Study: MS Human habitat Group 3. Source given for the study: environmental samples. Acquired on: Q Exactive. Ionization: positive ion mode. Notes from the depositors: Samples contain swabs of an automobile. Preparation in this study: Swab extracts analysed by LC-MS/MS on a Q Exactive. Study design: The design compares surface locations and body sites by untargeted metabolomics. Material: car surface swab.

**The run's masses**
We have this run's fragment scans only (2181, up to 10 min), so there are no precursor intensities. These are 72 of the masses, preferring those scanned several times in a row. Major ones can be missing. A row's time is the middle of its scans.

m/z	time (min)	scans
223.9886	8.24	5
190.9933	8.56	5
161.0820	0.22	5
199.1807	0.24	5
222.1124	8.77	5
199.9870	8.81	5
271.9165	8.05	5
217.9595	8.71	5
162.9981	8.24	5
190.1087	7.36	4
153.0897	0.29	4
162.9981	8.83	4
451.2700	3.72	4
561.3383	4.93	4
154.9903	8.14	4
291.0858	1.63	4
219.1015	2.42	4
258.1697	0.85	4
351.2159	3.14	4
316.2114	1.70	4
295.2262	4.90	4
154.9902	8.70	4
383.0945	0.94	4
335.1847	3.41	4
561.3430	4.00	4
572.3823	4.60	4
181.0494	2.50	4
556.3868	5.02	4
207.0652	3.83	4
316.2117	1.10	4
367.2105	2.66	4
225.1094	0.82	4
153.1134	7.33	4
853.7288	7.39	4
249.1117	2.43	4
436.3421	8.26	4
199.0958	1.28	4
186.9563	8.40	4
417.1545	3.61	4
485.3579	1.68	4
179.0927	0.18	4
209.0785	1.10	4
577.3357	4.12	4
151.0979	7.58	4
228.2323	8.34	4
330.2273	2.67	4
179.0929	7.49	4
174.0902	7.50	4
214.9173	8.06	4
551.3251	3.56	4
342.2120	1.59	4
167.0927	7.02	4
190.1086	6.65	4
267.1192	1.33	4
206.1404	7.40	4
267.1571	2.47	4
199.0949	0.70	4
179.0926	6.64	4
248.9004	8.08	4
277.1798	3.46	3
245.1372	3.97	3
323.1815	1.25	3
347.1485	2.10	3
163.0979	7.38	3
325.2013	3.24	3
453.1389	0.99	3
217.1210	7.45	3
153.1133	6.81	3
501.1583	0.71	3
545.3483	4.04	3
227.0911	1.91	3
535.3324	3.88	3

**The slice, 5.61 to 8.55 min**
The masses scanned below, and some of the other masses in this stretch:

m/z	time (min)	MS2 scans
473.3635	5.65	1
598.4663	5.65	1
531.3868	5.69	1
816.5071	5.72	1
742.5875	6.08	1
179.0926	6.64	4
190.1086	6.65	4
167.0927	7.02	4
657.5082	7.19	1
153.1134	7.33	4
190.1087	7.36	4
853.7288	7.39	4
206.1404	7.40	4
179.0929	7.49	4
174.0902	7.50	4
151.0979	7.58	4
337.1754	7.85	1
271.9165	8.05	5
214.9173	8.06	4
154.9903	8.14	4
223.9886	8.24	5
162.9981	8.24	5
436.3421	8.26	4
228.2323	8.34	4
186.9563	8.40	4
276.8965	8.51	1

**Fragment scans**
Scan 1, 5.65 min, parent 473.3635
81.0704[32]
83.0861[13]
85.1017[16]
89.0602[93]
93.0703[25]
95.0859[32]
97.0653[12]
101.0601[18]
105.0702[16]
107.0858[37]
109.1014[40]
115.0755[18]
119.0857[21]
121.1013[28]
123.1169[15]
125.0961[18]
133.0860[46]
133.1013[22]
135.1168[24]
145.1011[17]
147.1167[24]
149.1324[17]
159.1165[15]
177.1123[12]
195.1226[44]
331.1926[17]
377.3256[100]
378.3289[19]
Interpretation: Best ion formula, uncertain: C30H49O4+. This scan alone may not settle the call. Confidence 0.61.
Peak formulas, by exact mass: 81.0704: C6H9+; 83.0861: C6H11+; 85.1017: C6H13+; 93.0703: C7H9+; 95.0859: C7H11+; 97.0653: C6H9O+; 101.0601: C5H9O2+; 105.0702: C8H9+; 107.0858: C8H11+; 109.1014: C8H13+; 115.0755: C6H11O2+; 119.0857: C9H11+; 121.1013: C9H13+; 123.1169: C9H15+; 133.1013: C10H13+; 135.1168: C10H15+; 145.1011: C11H13+; 147.1167: C11H15+; 149.1324: C11H17+; 159.1165: C12H15+

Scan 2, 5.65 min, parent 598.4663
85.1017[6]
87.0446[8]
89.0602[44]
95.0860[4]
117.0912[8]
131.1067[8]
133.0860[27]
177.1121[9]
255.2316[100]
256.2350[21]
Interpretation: Candidate ion formulas, none certain: C34H64NO7+ 0.77. If C34H64NO7+: assigned product ions: 255.2316 C16H31O2+, 131.1067 C7H15O2+, 117.0912 C6H13O2+, 95.0860 C7H11+, 87.0446 C4H7O2+, 85.1017 C6H13+.

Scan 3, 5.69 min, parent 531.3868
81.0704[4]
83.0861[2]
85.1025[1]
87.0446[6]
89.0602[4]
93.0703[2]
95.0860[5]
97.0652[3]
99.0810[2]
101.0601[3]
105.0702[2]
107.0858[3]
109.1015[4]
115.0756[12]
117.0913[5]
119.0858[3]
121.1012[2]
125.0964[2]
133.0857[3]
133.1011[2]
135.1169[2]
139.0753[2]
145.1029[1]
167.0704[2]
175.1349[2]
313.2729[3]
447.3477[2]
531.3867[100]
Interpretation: C27H56NaO8+; most likely C27H56O8 as [M+Na]+. No structure assigned. Another ion of the same compound would help confirm this. Confidence 0.88.
Peak formulas, by exact mass: 81.0704: C6H9+; 83.0861: C6H11+; 87.0446: C4H7O2+; 93.0703: C7H9+; 95.0860: C7H11+; 97.0652: C6H9O+; 99.0810: C6H11O+; 101.0601: C5H9O2+; 105.0702: C8H9+; 107.0858: C8H11+; 109.1015: C8H13+; 115.0756: C6H11O2+; 117.0913: C6H13O2+; 119.0858: C9H11+; 121.1012: C9H13+; 133.1011: C10H13+; 135.1169: C10H15+; 139.0753: C8H11O2+; 167.0704: C9H11O3+; 531.3867: C27H56NaO8+ (precursor)

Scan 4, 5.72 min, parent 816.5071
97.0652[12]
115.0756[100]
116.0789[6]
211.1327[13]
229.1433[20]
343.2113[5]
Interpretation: C42H74NO14+; most likely C42H70O14 as [M+NH4]+. No structure assigned. Confidence 0.79.
Peak formulas, by exact mass: 97.0652: C6H9O+; 115.0756: C6H11O2+; 211.1327: C12H19O3+; 229.1433: C12H21O4+; 343.2113: C18H31O6+

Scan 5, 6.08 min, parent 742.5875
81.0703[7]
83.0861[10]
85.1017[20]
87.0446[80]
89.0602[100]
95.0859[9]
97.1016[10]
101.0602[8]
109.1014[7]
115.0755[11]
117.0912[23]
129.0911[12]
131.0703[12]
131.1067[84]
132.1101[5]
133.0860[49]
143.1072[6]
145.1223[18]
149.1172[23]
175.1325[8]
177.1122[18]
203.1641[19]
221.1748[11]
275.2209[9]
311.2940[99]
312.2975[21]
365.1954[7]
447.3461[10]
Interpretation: Fragments with one fitting formula: 149.1172 C7H17O3+, 145.1223 C8H17O2+, 143.1072 C8H15O2+, 133.0860 C6H13O3+, 131.1067 C7H15O2+, 131.0703 C6H11O3+, 129.0911 C7H13O2+, 117.0912 C6H13O2+, 115.0755 C6H11O2+, 109.1014 C8H13+, 101.0602 C5H9O2+, 97.1016 C7H13+, 95.0859 C7H11+, 89.0602 C4H9O2+, 87.0446 C4H7O2+, 85.1017 C6H13+, 83.0861 C6H11+, 81.0703 C6H9+.

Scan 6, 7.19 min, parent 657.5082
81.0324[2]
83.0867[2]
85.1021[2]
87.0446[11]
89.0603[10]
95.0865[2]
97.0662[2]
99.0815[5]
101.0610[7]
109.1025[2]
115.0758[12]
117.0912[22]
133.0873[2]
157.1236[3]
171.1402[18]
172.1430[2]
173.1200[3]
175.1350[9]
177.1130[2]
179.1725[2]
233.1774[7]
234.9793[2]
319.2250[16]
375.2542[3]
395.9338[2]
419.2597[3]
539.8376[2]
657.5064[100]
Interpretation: Fragments with one fitting formula: 117.0912 C6H13O2+, 115.0758 C6H11O2+, 89.0603 C4H9O2+, 87.0446 C4H7O2+.

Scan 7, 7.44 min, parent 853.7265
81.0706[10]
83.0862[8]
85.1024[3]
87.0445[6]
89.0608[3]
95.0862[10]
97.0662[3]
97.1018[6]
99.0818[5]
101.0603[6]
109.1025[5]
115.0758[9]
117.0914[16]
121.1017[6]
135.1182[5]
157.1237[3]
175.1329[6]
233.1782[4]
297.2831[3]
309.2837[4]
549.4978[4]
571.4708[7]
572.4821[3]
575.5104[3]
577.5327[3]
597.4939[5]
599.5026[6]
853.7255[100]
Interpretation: Best ion formula, uncertain: C53H98NaO6+. Confidence 0.59.
Peak formulas, by exact mass: 81.0706: C6H9+; 83.0862: C6H11+; 87.0445: C4H7O2+; 95.0862: C7H11+; 97.1018: C7H13+; 101.0603: C5H9O2+; 115.0758: C6H11O2+; 117.0914: C6H13O2+; 121.1017: C9H13+; 175.1329: C9H19O3+; 572.4821: C37H64O4+•; 577.5327: C39H70NaO+; 853.7255: C53H98NaO6+ (precursor)

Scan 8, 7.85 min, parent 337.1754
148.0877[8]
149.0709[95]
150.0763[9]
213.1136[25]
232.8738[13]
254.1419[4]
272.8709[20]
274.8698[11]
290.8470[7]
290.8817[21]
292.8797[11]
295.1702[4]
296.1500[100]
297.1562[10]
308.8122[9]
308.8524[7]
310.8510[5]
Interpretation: Candidate ion formulas, none certain: C17H25N2O5+ 0.08.

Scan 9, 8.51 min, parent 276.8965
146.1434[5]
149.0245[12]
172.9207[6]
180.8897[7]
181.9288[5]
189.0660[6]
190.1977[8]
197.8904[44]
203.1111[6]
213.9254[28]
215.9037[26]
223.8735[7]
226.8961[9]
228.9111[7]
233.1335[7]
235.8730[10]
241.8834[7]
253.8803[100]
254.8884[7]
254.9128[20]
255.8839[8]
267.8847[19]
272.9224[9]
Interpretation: Likely inorganic or metal-containing ion. Confidence 0.80.

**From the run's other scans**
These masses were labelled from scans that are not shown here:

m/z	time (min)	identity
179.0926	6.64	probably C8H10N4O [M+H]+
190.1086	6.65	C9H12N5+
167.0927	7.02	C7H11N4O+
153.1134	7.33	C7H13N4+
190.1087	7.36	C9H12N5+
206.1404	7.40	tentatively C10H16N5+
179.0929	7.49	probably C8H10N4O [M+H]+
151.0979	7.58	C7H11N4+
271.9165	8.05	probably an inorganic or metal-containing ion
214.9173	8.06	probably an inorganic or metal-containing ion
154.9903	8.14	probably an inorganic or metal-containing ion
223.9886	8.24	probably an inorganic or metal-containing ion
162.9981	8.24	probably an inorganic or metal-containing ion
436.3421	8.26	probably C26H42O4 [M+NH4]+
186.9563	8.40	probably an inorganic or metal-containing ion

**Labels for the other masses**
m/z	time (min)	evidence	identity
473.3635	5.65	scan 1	tentatively C30H49O4+
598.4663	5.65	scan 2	unassigned
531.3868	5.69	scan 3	probably C27H56O8 [M+Na]+
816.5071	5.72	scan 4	probably C42H70O14 [M+NH4]+
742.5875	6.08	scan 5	unassigned
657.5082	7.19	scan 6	unassigned
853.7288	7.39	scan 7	tentatively C53H98NaO6+
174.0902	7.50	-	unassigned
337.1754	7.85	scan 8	unassigned
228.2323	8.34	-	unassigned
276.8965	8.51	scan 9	probably an inorganic or metal-containing ion